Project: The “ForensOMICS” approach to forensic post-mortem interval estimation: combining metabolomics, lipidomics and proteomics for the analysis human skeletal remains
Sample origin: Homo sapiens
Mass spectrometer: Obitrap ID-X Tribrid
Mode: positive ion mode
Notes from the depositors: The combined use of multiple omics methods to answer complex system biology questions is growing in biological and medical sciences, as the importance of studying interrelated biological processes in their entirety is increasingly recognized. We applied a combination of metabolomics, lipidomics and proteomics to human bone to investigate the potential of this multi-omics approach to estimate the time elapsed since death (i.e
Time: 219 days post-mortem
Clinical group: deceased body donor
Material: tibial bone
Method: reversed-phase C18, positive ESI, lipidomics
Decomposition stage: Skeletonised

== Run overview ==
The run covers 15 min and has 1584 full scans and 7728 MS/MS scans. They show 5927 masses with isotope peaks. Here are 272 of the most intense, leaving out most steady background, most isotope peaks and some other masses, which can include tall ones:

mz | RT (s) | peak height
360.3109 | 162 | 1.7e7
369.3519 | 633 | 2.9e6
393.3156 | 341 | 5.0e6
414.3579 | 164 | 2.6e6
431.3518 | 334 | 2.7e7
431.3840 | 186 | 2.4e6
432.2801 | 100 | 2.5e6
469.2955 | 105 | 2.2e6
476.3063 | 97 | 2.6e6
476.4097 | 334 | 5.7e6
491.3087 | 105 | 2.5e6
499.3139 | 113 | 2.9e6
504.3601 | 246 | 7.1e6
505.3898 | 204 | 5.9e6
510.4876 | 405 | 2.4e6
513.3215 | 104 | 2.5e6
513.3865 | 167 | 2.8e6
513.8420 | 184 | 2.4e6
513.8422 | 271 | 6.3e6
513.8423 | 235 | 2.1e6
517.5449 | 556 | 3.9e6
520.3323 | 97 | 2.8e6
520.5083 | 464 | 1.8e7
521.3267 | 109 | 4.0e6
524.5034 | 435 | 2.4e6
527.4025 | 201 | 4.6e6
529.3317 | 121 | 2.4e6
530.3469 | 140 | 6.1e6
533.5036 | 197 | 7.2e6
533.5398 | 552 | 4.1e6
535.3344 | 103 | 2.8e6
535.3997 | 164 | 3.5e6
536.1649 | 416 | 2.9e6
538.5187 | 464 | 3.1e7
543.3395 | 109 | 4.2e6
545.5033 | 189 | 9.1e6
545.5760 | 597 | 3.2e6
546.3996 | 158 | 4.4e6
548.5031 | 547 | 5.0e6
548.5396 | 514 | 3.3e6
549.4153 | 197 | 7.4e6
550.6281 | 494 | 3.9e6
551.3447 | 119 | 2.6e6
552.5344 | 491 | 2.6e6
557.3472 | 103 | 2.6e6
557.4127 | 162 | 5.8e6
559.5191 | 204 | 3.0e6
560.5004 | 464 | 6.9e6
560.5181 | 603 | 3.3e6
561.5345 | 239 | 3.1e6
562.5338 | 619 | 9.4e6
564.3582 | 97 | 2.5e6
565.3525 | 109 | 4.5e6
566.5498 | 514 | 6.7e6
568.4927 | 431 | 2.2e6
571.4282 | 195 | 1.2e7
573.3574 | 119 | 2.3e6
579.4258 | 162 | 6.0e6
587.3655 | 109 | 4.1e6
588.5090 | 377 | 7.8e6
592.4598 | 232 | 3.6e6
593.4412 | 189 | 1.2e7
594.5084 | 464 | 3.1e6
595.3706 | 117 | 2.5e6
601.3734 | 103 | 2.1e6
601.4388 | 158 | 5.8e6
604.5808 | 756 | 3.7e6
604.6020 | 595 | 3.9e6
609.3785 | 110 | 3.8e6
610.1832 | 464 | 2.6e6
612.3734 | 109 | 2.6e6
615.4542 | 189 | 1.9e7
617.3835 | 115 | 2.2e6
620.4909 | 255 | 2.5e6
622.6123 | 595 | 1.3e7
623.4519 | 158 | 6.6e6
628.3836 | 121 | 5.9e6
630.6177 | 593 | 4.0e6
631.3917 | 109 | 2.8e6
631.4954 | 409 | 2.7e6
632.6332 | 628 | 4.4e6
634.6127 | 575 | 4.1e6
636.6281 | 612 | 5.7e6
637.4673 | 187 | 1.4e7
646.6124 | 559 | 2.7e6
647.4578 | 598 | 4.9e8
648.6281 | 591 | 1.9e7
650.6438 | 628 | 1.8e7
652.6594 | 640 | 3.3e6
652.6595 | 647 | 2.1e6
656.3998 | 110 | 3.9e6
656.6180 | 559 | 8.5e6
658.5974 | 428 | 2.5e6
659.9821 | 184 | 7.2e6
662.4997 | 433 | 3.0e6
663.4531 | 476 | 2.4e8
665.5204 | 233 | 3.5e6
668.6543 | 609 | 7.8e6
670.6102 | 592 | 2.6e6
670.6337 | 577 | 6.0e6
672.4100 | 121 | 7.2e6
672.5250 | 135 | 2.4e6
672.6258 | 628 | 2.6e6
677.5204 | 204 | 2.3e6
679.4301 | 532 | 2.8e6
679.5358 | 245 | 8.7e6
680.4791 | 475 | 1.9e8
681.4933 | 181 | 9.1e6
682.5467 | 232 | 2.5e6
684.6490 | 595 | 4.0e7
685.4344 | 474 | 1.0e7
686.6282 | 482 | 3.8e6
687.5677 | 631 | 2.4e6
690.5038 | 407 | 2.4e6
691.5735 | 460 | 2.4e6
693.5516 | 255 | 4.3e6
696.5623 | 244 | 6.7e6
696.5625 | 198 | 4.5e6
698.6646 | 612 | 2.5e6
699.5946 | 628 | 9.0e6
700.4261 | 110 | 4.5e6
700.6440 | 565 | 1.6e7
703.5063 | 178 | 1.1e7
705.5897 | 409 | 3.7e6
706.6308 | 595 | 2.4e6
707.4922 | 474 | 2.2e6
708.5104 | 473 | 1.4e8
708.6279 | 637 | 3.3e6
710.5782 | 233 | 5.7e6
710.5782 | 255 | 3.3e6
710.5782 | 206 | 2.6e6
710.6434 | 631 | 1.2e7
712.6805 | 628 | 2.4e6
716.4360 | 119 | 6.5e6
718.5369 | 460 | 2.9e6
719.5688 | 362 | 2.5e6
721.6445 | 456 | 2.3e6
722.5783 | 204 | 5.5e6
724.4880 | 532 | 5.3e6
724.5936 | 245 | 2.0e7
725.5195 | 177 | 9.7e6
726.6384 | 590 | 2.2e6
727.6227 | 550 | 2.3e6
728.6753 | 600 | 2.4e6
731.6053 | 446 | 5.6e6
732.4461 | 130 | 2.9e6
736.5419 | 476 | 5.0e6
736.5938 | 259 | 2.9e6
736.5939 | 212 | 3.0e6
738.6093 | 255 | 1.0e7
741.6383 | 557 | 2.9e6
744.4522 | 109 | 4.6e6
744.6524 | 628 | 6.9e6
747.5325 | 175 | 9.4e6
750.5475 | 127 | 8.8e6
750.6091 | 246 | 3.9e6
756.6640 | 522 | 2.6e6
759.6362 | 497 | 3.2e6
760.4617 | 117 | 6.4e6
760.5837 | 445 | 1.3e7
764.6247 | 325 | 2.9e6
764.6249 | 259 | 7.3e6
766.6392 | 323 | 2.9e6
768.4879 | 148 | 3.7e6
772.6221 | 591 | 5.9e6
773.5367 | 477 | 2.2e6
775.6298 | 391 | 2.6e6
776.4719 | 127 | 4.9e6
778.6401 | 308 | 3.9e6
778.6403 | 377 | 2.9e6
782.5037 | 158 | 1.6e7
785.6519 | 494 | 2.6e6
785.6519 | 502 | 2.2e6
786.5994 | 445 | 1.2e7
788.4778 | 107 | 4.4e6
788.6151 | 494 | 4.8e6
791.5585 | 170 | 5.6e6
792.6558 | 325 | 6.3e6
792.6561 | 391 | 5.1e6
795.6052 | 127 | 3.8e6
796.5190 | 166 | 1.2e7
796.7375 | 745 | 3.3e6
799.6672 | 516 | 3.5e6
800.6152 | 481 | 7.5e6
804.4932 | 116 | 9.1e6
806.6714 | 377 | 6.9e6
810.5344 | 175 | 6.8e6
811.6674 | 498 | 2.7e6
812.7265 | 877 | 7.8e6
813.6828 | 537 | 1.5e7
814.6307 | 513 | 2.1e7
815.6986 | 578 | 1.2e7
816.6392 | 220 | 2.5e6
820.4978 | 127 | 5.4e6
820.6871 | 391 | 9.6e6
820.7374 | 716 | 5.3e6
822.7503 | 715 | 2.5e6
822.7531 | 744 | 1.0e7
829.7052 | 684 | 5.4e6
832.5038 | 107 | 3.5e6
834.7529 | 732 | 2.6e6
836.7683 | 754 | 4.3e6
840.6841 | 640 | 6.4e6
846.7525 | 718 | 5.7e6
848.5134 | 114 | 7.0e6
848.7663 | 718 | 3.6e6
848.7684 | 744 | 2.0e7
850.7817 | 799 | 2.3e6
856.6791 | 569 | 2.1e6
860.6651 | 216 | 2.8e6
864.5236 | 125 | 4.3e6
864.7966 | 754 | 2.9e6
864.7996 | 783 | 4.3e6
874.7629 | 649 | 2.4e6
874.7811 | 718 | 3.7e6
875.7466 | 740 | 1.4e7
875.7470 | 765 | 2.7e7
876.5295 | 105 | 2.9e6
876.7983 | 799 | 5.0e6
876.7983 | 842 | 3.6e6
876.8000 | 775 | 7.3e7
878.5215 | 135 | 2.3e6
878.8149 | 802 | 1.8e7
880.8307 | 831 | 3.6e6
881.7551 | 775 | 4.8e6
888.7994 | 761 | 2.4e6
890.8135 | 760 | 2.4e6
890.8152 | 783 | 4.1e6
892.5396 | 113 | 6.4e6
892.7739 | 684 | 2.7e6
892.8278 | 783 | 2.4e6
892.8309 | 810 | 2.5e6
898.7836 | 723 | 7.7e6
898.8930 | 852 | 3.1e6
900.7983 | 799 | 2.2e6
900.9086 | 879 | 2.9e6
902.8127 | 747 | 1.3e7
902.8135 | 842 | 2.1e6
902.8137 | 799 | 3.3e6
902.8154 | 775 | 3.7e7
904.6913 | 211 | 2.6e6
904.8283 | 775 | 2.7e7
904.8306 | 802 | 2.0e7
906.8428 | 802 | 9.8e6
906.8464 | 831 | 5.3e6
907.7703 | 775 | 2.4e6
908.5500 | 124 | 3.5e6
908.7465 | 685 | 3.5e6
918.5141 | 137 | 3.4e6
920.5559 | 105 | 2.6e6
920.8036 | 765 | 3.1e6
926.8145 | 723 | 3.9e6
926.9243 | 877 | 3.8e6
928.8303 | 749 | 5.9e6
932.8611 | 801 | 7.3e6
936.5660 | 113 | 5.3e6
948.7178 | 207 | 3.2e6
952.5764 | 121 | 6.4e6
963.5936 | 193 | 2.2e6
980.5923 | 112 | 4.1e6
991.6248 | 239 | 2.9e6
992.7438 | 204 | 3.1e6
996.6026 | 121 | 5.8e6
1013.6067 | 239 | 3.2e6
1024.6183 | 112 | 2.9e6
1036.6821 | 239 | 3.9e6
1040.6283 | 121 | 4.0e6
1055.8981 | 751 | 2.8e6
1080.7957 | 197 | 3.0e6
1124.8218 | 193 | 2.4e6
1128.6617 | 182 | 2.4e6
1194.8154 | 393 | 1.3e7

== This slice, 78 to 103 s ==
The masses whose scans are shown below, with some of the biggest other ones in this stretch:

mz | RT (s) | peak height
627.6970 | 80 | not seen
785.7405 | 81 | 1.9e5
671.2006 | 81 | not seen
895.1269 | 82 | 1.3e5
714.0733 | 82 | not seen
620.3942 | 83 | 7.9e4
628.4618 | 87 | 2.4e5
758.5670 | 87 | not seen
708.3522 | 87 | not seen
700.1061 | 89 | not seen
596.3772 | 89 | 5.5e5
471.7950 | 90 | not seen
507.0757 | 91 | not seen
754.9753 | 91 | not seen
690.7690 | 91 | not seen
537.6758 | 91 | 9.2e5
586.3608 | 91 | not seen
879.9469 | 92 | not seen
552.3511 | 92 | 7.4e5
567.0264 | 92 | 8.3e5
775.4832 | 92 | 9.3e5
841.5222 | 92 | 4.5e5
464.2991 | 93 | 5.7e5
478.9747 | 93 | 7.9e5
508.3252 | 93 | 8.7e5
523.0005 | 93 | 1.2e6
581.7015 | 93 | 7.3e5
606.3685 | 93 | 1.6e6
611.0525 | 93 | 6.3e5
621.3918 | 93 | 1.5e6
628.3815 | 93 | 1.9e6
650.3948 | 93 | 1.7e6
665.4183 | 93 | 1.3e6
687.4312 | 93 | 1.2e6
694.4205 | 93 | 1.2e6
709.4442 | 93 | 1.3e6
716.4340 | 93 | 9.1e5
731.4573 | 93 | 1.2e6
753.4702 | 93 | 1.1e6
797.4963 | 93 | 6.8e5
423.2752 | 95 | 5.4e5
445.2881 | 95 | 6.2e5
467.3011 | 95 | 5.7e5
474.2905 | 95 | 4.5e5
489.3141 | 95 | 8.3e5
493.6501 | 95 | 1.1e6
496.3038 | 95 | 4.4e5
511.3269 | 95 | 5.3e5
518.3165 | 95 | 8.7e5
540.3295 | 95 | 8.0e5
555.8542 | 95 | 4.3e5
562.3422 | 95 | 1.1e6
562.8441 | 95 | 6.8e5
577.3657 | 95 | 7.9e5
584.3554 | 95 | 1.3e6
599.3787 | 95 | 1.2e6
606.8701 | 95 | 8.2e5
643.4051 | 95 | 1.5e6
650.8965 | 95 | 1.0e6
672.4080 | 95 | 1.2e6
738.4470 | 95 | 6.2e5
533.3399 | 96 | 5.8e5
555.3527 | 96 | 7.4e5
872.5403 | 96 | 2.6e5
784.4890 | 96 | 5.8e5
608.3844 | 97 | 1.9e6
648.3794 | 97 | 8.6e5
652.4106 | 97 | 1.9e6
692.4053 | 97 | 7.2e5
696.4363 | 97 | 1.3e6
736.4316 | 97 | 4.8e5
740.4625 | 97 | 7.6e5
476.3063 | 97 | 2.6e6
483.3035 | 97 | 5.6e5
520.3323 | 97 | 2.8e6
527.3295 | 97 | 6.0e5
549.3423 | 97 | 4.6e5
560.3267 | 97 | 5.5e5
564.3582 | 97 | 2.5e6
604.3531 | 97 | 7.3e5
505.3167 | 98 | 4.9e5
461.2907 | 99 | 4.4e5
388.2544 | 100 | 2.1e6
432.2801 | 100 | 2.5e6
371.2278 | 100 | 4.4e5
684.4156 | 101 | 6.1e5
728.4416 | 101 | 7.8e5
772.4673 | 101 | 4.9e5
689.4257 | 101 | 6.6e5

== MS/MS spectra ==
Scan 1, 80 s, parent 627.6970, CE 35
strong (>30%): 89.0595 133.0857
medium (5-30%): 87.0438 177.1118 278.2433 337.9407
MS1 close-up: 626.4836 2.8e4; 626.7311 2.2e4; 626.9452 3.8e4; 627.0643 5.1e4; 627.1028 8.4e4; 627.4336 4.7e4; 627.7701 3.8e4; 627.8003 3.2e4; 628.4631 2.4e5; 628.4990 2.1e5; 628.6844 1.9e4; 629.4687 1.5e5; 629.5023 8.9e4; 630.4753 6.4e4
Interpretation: Fragments with one fitting formula: 89.0595 C4H9O2+, 87.0438 C4H7O2+. Commonly read as 89.0595 (polyethylene glycol unit), though other structures fit. Formula: undetermined. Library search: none.

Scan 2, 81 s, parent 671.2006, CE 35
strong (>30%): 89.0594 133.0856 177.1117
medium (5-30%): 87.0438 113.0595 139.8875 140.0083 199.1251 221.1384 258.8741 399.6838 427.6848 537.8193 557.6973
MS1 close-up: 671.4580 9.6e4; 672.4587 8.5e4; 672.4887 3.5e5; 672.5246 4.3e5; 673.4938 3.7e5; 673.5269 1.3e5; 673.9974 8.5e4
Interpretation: Fragments with one fitting formula: 113.0595 C6H9O2+, 89.0594 C4H9O2+, 87.0438 C4H7O2+. Commonly read as 89.0594 (polyethylene glycol unit), though other structures fit. Formula: undetermined. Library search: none.

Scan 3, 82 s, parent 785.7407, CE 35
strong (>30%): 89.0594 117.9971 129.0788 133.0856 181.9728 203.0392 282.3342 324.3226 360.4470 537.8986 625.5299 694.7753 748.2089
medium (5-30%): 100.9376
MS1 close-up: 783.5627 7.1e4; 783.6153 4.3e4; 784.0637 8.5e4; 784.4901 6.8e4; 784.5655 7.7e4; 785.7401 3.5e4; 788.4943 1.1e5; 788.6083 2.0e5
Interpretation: Fragments with one fitting formula: 89.0594 C4H9O2+. Commonly read as 89.0594 (polyethylene glycol unit), though other structures fit. Formula: undetermined. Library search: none.

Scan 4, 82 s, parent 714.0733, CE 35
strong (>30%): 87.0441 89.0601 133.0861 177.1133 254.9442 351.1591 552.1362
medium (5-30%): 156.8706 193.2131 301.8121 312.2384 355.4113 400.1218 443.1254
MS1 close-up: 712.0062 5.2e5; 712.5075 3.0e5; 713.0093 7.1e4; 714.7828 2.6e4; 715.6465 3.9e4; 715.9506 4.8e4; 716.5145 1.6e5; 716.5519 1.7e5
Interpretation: Fragments with one fitting formula: 87.0441 C4H7O2+. Formula: undetermined. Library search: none.

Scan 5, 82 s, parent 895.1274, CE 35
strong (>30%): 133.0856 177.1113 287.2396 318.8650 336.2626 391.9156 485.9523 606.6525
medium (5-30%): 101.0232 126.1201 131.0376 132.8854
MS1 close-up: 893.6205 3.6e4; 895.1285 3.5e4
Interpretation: Fragments with one fitting formula: 101.0232 C4H5O3+. Formula: undetermined. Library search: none.

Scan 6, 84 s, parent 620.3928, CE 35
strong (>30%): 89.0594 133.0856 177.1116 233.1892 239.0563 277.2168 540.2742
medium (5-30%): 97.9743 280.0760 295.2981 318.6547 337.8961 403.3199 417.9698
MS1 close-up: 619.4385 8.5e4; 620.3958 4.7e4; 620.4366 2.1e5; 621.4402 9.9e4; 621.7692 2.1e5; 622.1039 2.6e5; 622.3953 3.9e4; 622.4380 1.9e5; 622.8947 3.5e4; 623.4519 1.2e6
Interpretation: Fragments with one fitting formula: 89.0594 C4H9O2+. Commonly read as 89.0594 (polyethylene glycol unit), though other structures fit. Formula: undetermined. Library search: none. The spectrum may be mixed.

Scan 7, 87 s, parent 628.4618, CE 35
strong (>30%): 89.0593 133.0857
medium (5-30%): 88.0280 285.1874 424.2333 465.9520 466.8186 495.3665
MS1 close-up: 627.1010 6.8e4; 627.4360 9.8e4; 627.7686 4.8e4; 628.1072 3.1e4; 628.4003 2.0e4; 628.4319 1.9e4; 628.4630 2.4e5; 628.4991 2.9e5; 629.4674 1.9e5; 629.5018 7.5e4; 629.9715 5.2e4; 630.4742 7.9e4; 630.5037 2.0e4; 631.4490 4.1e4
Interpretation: Fragments with one fitting formula: 89.0593 C4H9O2+. Commonly read as 89.0593 (polyethylene glycol unit), though other structures fit. Formula: undetermined. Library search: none. The spectrum may be mixed.

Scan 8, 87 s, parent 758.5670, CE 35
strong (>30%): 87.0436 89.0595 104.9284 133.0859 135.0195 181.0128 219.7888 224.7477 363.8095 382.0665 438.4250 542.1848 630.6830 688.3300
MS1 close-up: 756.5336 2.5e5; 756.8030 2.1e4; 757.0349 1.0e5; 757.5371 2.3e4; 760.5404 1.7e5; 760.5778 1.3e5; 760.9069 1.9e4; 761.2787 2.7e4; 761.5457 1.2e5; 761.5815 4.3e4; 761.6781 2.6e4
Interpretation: Ion formula probably C42H81NO8P+.

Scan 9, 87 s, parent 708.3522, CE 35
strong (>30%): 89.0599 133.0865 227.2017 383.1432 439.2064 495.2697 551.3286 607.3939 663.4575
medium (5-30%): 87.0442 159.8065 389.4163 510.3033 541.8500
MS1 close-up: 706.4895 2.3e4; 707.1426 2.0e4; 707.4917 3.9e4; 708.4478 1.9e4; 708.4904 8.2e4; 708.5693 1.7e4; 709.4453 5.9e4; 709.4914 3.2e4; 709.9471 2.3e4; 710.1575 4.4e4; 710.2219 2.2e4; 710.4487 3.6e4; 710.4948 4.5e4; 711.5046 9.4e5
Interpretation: Fragments with one fitting formula: 89.0599 C4H9O2+, 87.0442 C4H7O2+. Commonly read as 89.0599 (polyethylene glycol unit), though other structures fit. Formula: undetermined. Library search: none.

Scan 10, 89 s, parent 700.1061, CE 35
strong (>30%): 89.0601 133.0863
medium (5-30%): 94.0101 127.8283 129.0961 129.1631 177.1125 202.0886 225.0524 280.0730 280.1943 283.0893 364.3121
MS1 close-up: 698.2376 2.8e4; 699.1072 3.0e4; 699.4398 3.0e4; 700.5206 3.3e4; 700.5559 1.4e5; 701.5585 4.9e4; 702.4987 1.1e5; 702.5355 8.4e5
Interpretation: Fragments with one fitting formula: 129.1631 C9H21+, 89.0601 C4H9O2+. Commonly read as 89.0601 (polyethylene glycol unit), though other structures fit. Formula: undetermined. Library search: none.

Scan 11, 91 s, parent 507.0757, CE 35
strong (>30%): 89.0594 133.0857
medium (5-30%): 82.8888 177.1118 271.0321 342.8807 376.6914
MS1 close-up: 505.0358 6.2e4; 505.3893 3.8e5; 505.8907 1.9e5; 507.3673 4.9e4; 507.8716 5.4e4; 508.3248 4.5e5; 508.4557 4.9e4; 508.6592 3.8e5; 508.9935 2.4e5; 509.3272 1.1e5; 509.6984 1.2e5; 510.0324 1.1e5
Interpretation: Fragments with one fitting formula: 89.0594 C4H9O2+. Commonly read as 89.0594 (polyethylene glycol unit), though other structures fit. Formula: undetermined. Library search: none.

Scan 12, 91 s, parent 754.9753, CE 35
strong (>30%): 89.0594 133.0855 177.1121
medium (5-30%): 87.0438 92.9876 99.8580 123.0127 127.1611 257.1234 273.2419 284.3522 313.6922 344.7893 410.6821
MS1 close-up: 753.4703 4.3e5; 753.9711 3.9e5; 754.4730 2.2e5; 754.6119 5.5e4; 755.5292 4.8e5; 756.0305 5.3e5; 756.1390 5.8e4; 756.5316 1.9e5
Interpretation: Fragments with one fitting formula: 89.0594 C4H9O2+, 87.0438 C4H7O2+. Commonly read as 89.0594 (polyethylene glycol unit), though other structures fit. Formula: undetermined. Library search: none.

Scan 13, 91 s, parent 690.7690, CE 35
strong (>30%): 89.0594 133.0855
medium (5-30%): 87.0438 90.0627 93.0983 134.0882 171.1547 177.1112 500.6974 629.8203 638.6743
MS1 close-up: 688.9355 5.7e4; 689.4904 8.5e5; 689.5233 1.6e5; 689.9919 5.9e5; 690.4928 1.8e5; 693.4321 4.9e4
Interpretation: Fragments with one fitting formula: 89.0594 C4H9O2+, 87.0438 C4H7O2+. Commonly read as 89.0594 (polyethylene glycol unit), though other structures fit. Formula: undetermined. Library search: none.

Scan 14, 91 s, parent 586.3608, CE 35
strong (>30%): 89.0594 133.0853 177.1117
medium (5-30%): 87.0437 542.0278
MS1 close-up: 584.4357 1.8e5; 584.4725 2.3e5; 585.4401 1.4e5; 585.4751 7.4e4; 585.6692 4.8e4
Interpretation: Fragments with one fitting formula: 89.0594 C4H9O2+, 87.0437 C4H7O2+. Commonly read as 89.0594 (polyethylene glycol unit), though other structures fit. Candidate ion formulas, none certain: C29H53N3O7P+, score 0.20; C27H56NO10S+, score 0.10. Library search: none.

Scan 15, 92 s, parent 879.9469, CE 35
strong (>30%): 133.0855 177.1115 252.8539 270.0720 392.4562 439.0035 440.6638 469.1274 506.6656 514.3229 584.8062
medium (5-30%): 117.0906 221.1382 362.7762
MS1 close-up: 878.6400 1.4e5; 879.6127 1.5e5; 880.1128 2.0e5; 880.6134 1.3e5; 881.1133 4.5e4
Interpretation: Fragments with one fitting formula: 117.0906 C6H13O2+. Formula: undetermined. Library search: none.

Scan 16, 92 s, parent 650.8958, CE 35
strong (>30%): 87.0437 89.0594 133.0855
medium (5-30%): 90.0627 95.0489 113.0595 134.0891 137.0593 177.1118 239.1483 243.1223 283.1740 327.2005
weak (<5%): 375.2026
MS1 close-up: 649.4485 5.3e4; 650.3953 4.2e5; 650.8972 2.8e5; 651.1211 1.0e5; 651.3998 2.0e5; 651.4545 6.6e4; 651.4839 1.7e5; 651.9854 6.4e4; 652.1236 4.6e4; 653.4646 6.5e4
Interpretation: Fragments with one fitting formula: 113.0595 C6H9O2+, 95.0489 C6H7O+, 89.0594 C4H9O2+, 87.0437 C4H7O2+. Commonly read as 89.0594 (polyethylene glycol unit), though other structures fit. Formula: undetermined. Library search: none. The spectrum may be mixed.

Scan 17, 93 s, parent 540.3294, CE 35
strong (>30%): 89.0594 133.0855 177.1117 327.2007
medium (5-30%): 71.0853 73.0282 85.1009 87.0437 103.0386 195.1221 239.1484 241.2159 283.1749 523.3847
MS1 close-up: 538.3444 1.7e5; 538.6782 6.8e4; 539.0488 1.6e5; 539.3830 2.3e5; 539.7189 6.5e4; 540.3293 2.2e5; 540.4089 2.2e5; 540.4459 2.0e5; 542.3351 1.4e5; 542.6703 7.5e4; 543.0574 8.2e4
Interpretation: Fragments with one fitting formula: 103.0386 C4H7O3+, 89.0594 C4H9O2+, 87.0437 C4H7O2+, 85.1009 C6H13+, 73.0282 C3H5O2+, 71.0853 C5H11+. Commonly read as 89.0594 (polyethylene glycol unit), though other structures fit. Candidate ion formulas, none certain: C25H51NO9P+, score 0.45. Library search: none. The spectrum may be mixed.

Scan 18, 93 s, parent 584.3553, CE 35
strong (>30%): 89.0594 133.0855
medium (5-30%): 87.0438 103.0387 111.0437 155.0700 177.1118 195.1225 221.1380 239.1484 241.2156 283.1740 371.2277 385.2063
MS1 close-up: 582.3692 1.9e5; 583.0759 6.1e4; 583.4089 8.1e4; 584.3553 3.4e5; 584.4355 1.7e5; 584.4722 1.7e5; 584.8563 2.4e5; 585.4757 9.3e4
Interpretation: Reads as multiply charged ion. This ion alone may not settle the call. The spectrum may be mixed.

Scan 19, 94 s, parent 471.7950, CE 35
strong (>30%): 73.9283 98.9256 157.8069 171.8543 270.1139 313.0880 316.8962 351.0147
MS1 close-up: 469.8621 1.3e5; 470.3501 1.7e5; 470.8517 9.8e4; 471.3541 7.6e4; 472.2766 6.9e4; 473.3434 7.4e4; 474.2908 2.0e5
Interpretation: Reads as inorganic or metal-containing ion.

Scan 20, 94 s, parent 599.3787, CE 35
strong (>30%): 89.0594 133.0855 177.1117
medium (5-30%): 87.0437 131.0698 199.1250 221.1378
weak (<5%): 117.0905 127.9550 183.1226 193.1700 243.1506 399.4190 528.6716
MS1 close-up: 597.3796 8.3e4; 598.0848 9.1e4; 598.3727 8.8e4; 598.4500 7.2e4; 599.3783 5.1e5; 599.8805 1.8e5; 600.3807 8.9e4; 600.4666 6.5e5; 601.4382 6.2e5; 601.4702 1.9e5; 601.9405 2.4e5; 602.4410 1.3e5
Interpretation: Reads as multiply charged ion. This ion alone may not settle the call.

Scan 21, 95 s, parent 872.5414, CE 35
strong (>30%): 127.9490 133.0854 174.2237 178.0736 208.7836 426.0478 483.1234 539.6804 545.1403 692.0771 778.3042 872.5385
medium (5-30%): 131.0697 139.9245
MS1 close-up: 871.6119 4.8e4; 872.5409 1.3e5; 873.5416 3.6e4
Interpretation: Fragments with one fitting formula: 131.0697 C6H11O3+. Formula: undetermined. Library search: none.

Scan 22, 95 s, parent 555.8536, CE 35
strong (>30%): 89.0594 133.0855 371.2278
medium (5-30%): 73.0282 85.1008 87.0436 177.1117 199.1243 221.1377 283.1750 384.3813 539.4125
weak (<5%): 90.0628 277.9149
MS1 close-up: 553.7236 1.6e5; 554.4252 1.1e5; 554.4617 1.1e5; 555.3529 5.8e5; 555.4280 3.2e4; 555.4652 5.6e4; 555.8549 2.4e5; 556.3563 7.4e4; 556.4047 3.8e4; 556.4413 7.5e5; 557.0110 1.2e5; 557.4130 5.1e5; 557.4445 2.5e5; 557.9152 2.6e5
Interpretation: Fragments with one fitting formula: 89.0594 C4H9O2+, 87.0436 C4H7O2+, 85.1008 C6H13+, 73.0282 C3H5O2+. Commonly read as 89.0594 (polyethylene glycol unit), though other structures fit. Formula: undetermined. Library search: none. The spectrum may be mixed.

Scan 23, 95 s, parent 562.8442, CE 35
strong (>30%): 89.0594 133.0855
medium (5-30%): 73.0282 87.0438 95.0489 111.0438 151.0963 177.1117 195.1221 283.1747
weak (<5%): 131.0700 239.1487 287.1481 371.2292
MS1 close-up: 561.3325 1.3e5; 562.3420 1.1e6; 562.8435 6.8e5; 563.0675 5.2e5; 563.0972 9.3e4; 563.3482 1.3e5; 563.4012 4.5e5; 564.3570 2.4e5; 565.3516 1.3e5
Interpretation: Fragments with one fitting formula: 151.0963 C6H15O4+, 111.0438 C6H7O2+, 95.0489 C6H7O+, 89.0594 C4H9O2+, 87.0438 C4H7O2+, 73.0282 C3H5O2+. Commonly read as 89.0594 (polyethylene glycol unit), though other structures fit. Formula: undetermined. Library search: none. The spectrum may be mixed.

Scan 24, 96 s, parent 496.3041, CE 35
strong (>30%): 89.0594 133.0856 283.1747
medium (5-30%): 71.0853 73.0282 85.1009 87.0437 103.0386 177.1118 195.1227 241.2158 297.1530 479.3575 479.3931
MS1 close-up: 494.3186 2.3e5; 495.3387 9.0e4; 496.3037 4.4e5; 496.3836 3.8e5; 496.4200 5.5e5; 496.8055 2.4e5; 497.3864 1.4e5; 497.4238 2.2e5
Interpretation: Fragments with one fitting formula: 103.0386 C4H7O3+, 89.0594 C4H9O2+, 87.0437 C4H7O2+, 85.1009 C6H13+, 73.0282 C3H5O2+, 71.0853 C5H11+. Commonly read as 89.0594 (polyethylene glycol unit), though other structures fit. Candidate ion formulas, none certain: C23H47NO8P+, score 0.13. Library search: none. The spectrum may be mixed.

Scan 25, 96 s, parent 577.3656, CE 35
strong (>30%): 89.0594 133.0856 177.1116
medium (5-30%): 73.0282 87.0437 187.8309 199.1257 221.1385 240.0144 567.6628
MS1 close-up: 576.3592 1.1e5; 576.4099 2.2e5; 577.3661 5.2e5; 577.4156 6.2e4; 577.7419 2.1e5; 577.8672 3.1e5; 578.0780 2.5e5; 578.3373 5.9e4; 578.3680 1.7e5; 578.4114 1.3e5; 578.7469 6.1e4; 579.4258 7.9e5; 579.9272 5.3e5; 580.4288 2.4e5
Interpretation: Fragments with one fitting formula: 89.0594 C4H9O2+, 87.0437 C4H7O2+, 73.0282 C3H5O2+. Commonly read as 89.0594 (polyethylene glycol unit), though other structures fit. Formula: undetermined. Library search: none. The spectrum may be mixed.

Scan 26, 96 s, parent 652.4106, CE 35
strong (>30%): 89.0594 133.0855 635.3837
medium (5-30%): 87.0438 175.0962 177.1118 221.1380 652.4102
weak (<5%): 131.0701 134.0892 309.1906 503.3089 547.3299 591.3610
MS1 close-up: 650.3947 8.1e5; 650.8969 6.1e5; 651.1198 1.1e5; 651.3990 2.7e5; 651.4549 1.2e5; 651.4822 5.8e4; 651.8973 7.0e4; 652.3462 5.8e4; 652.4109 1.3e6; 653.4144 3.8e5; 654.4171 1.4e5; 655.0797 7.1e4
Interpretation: C28H58O15, [M+NH4]+: HO-PEG14-OH or an isomer (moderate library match). OCCOCCOCCOCCOCCOCCOCCOCCOCCOCCOCCOCCOCCOCCO.
Fragment ions: 87.0438 C4H7O2+; 89.0594 C4H9O2+; 131.0701 C6H11O3+; 175.0962 C8H15O4+; 177.1118 C8H17O4+; 221.1380 C10H21O5+; 652.4102 precursor

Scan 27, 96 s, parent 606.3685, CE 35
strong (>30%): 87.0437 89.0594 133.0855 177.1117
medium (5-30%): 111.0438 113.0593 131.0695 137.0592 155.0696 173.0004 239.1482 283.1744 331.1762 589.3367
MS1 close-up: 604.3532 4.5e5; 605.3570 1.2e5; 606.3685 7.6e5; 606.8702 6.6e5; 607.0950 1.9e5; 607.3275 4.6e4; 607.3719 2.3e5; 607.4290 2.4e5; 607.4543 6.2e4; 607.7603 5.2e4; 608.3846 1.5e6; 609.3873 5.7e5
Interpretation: Likely formula C26H52O14 ([M+NH4]+, ion C26H56NO14+).
Ranked candidates for C26H52O14 [M+NH4]+: 0.27 COC(=O)CCOCCOCCOCCOCCOCCOCCOCCOCCOCCOCCOCCO; 0.04 OCCOCCOCCOCCOCCOCCOC=COCCOCCOCCOCCOCCOCCO (in silico); 0.03 CC(=O)OCCOCCOCCOCCOCCOCCOCCOCCOCCOCCOCCOCCO (in silico); 0.66 none of these
Fragment ions: 87.0437 C4H7O2+; 89.0594 C4H9O2+; 111.0438 C6H7O2+; 113.0593 C6H9O2+; 131.0695 C6H11O3+; 137.0592 C8H9O2+; 155.0696 C8H11O3+; 177.1117 C8H17O4+; 239.1482 C10H23O6+; 283.1744 C12H27O7+

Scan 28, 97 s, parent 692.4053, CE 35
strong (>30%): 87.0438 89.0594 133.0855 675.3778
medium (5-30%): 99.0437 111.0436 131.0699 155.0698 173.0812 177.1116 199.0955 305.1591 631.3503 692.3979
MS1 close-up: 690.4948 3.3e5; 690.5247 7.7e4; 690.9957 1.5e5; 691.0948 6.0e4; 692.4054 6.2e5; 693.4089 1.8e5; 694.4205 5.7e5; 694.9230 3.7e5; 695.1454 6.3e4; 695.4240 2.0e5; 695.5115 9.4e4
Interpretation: Likely formula C30H58O16 ([M+NH4]+, ion C30H62NO16+).
Fragment ions: 87.0438 C4H7O2+; 89.0594 C4H9O2+; 99.0437 C5H7O2+; 111.0436 C6H7O2+; 131.0699 C6H11O3+; 155.0698 C8H11O3+; 173.0812 C8H13O4+; 177.1116 C8H17O4+; 199.0955 C10H15O4+; 305.1591 C14H25O7+; 631.3503 C28H55O15+ (C2H7NO lost); 675.3778 C30H59O16+ (NH3 lost); 692.3979 precursor

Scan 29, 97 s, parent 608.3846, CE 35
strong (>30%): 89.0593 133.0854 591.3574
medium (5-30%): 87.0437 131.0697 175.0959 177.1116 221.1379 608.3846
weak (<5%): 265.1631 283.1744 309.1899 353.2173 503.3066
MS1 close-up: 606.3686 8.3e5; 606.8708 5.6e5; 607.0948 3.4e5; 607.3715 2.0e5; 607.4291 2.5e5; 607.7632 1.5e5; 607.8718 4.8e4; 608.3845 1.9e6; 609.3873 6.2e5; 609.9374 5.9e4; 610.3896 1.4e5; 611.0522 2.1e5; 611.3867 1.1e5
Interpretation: Tentative: HO-PEG13-OH (C26H54O14, [M+NH4]+), OCCOCCOCCOCCOCCOCCOCCOCCOCCOCCOCCOCCOCCO, or a close isomer.
Fragment ions: 87.0437 C4H7O2+; 89.0593 C4H9O2+; 177.1116 C8H17O4+; 221.1379 C10H21O5+; 265.1631 C12H25O6+; 309.1899 C14H29O7+; 608.3846 precursor

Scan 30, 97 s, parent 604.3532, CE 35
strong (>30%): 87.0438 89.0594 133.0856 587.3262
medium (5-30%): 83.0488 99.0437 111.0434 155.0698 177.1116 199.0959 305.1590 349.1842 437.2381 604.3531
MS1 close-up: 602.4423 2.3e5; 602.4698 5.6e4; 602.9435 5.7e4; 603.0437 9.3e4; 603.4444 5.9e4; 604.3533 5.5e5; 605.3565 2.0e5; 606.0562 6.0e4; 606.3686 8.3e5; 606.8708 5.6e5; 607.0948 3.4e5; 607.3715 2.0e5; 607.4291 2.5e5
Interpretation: Likely formula C26H50O14 ([M+NH4]+, ion C26H54NO14+).
Fragment ions: 83.0488 C5H7O+; 87.0438 C4H7O2+; 89.0594 C4H9O2+; 99.0437 C5H7O2+; 111.0434 C6H7O2+; 155.0698 C8H11O3+; 177.1116 C8H17O4+; 199.0959 C10H15O4+; 305.1590 C14H25O7+; 587.3262 C26H51O14+ (NH3 lost); 604.3531 precursor

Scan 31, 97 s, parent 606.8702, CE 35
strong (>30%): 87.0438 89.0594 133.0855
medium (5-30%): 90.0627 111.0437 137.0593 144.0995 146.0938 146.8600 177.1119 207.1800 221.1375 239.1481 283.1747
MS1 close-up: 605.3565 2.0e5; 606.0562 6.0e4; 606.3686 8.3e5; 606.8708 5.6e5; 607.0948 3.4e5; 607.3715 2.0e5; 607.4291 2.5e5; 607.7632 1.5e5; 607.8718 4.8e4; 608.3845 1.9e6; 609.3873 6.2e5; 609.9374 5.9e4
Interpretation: Reads as multiply charged ion. This ion alone may not settle the call. The spectrum may be mixed.

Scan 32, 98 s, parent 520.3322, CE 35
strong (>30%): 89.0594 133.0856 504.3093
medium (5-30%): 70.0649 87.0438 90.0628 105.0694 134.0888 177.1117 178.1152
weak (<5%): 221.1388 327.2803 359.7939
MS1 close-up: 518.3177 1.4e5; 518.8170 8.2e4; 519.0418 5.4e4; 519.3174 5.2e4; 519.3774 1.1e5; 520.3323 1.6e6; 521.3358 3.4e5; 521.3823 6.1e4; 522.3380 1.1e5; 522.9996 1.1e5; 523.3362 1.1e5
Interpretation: [M+NH4]+ of C22H46O12: undecaethylene glycol, OCCOCCOCCOCCOCCOCCOCCOCCOCCOCCOCCO, or an isomer much like it. Likely class: Organooxygen compounds.
Ranked candidates for C22H46O12 [M+NH4]+: 0.46 undecaethylene glycol, OCCOCCOCCOCCOCCOCCOCCOCCOCCOCCOCCO; 0.54 none of these
Fragment ions: 87.0438 C4H7O2+; 89.0594 C4H9O2+; 105.0694 C8H9+; 177.1117 C8H17O4+

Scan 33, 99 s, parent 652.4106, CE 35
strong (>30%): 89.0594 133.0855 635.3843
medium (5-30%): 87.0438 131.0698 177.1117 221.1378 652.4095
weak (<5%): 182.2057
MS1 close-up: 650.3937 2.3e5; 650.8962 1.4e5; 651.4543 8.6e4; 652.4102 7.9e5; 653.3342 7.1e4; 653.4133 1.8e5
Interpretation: Tentative: HO-PEG14-OH (C28H58O15, [M+NH4]+), OCCOCCOCCOCCOCCOCCOCCOCCOCCOCCOCCOCCOCCOCCO, or a close isomer.
Fragment ions: 87.0438 C4H7O2+; 89.0594 C4H9O2+; 131.0698 C6H11O3+; 177.1117 C8H17O4+; 221.1378 C10H21O5+; 652.4095 precursor

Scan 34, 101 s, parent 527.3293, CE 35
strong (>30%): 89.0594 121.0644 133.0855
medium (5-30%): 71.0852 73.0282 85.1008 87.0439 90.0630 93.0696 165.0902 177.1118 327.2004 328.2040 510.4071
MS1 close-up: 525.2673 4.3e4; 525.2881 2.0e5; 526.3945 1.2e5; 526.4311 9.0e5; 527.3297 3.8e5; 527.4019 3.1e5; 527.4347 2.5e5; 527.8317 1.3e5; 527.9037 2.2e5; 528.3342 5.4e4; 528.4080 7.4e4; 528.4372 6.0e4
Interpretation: Fragments with one fitting formula: 121.0644 C8H9O+, 93.0696 C7H9+, 89.0594 C4H9O2+, 87.0439 C4H7O2+, 85.1008 C6H13+, 73.0282 C3H5O2+, 71.0852 C5H11+. Commonly read as 89.0594 (polyethylene glycol unit), though other structures fit. Formula: undetermined. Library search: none. The spectrum may be mixed.

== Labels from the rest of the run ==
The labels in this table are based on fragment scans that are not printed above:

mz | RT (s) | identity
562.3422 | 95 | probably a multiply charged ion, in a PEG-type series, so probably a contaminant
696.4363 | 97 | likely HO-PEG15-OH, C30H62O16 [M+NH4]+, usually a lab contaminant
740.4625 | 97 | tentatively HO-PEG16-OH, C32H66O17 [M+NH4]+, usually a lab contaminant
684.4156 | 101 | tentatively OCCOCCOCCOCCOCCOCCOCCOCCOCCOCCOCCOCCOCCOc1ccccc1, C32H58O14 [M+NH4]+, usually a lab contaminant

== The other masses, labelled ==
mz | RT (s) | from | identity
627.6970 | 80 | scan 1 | unassigned
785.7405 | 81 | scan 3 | unassigned
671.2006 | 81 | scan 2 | unassigned
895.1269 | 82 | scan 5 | unassigned
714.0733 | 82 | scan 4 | unassigned
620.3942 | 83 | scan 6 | unassigned
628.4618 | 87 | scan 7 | unassigned
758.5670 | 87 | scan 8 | tentatively C42H81NO8P+ (not in the survey scan, so doubtful)
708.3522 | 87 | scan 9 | unassigned
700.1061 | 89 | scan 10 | unassigned
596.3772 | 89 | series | likely a PEG-type polymer or detergent, in a series 44.026 Da apart in neutral mass
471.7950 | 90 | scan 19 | probably an inorganic or metal-containing ion (not in the survey scan, so doubtful)
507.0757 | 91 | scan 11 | unassigned
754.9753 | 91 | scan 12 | unassigned
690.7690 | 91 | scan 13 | unassigned
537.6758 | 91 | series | likely a PEG-type polymer or detergent, in a series 44.026 Da apart in neutral mass
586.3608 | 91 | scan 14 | unassigned
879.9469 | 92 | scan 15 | unassigned
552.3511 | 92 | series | likely a PEG-type polymer or detergent, in a series 44.026 Da apart in neutral mass
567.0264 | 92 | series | likely a PEG-type polymer or detergent, in a series 44.026 Da apart in neutral mass
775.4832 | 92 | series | likely a PEG-type polymer or detergent, in a series 44.026 Da apart in neutral mass
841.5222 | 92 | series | likely a PEG-type polymer or detergent, in a series 44.026 Da apart in neutral mass
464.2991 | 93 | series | likely a PEG-type polymer or detergent, in a series 44.026 Da apart in neutral mass
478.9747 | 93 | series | likely a PEG-type polymer or detergent, in a series 44.026 Da apart in neutral mass
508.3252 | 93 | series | likely a PEG-type polymer or detergent, in a series 44.026 Da apart in neutral mass
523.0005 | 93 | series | likely a PEG-type polymer or detergent, in a series 44.026 Da apart in neutral mass
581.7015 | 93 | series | likely a PEG-type polymer or detergent, in a series 44.026 Da apart in neutral mass
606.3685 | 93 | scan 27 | probably C26H52O14 [M+NH4]+, in a PEG-type series, so probably a contaminant
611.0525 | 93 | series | likely a PEG-type polymer or detergent, in a series 44.026 Da apart in neutral mass
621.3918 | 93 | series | likely a PEG-type polymer or detergent, in a series 44.026 Da apart in neutral mass
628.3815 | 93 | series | likely a PEG-type polymer or detergent, in a series 44.026 Da apart in neutral mass
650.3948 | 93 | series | likely a PEG-type polymer or detergent, in a series 44.026 Da apart in neutral mass
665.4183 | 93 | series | likely a PEG-type polymer or detergent, in a series 44.026 Da apart in neutral mass
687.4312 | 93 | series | likely a PEG-type polymer or detergent, in a series 44.026 Da apart in neutral mass
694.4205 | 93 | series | likely a PEG-type polymer or detergent, in a series 44.026 Da apart in neutral mass
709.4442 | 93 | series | likely a PEG-type polymer or detergent, in a series 44.026 Da apart in neutral mass
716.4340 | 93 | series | likely a PEG-type polymer or detergent, in a series 44.026 Da apart in neutral mass
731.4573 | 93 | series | likely a PEG-type polymer or detergent, in a series 44.026 Da apart in neutral mass
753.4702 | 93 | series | likely a PEG-type polymer or detergent, in a series 44.026 Da apart in neutral mass
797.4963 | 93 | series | likely a PEG-type polymer or detergent, in a series 44.026 Da apart in neutral mass
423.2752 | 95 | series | likely a PEG-type polymer or detergent, in a series 44.026 Da apart in neutral mass
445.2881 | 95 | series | likely a PEG-type polymer or detergent, in a series 44.026 Da apart in neutral mass
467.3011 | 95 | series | likely a PEG-type polymer or detergent, in a series 44.026 Da apart in neutral mass
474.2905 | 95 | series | likely a PEG-type polymer or detergent, in a series 44.026 Da apart in neutral mass
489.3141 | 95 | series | likely a PEG-type polymer or detergent, in a series 44.026 Da apart in neutral mass
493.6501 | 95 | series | likely a PEG-type polymer or detergent, in a series 44.026 Da apart in neutral mass
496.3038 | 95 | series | likely a PEG-type polymer or detergent, in a series 44.026 Da apart in neutral mass
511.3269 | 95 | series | likely a PEG-type polymer or detergent, in a series 44.026 Da apart in neutral mass
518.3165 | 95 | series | likely a PEG-type polymer or detergent, in a series 44.026 Da apart in neutral mass
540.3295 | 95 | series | likely a PEG-type polymer or detergent, in a series 44.026 Da apart in neutral mass
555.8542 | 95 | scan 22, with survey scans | probably an isotope peak of 555.3527
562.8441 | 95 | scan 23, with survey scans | probably an isotope peak of 562.3422
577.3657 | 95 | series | likely a PEG-type polymer or detergent, in a series 44.026 Da apart in neutral mass
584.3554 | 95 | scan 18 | probably a multiply charged ion, in a PEG-type series, so probably a contaminant
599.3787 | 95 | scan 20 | probably a multiply charged ion, in a PEG-type series, so probably a contaminant
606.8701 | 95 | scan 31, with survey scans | probably an isotope peak of 606.3685
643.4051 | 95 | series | likely a PEG-type polymer or detergent, in a series 44.026 Da apart in neutral mass
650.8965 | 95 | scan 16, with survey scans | probably an isotope peak of 650.3948
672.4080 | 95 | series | likely a PEG-type polymer or detergent, in a series 44.026 Da apart in neutral mass
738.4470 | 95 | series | likely a PEG-type polymer or detergent, in a series 44.026 Da apart in neutral mass
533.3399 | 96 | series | likely a PEG-type polymer or detergent, in a series 44.026 Da apart in neutral mass
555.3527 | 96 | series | likely a PEG-type polymer or detergent, in a series 44.026 Da apart in neutral mass
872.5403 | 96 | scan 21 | unassigned
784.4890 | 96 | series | likely a PEG-type polymer or detergent, in a series 44.026 Da apart in neutral mass
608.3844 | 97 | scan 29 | tentatively HO-PEG13-OH or an isomer, C26H54O14 [M+NH4]+, usually a lab contaminant
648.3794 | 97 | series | likely a PEG-type polymer or detergent, in a series 44.026 Da apart in neutral mass
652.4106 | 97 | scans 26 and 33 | tentatively HO-PEG14-OH or an isomer, C28H58O15 [M+NH4]+, usually a lab contaminant
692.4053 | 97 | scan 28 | probably C30H58O16 [M+NH4]+, in a PEG-type series, so probably a contaminant
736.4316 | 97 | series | likely a PEG-type polymer or detergent, in a series 44.026 Da apart in neutral mass
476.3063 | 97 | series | likely a PEG-type polymer or detergent, in a series 44.026 Da apart in neutral mass
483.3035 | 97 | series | likely a PEG-type polymer or detergent, in a series 44.026 Da apart in neutral mass
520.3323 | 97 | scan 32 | undecaethylene glycol or an isomer, C22H46O12 [M+NH4]+, usually a lab contaminant
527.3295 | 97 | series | likely a PEG-type polymer or detergent, in a series 44.026 Da apart in neutral mass
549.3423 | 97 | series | likely a PEG-type polymer or detergent, in a series 44.026 Da apart in neutral mass
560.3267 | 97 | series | likely a PEG-type polymer or detergent, in a series 44.026 Da apart in neutral mass
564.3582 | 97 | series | likely a PEG-type polymer or detergent, in a series 44.026 Da apart in neutral mass
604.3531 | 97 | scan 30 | probably C26H50O14 [M+NH4]+, in a PEG-type series, so probably a contaminant
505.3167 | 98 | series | likely a PEG-type polymer or detergent, in a series 44.026 Da apart in neutral mass
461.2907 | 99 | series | likely a PEG-type polymer or detergent, in a series 44.026 Da apart in neutral mass
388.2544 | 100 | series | likely a PEG-type polymer or detergent, in a series 44.026 Da apart in neutral mass
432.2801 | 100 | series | likely a PEG-type polymer or detergent, in a series 44.026 Da apart in neutral mass
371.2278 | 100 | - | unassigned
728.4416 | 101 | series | likely a PEG-type polymer or detergent, in a series 44.026 Da apart in neutral mass
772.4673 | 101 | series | likely a PEG-type polymer or detergent, in a series 44.026 Da apart in neutral mass
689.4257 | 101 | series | likely a PEG-type polymer or detergent, in a series 44.026 Da apart in neutral mass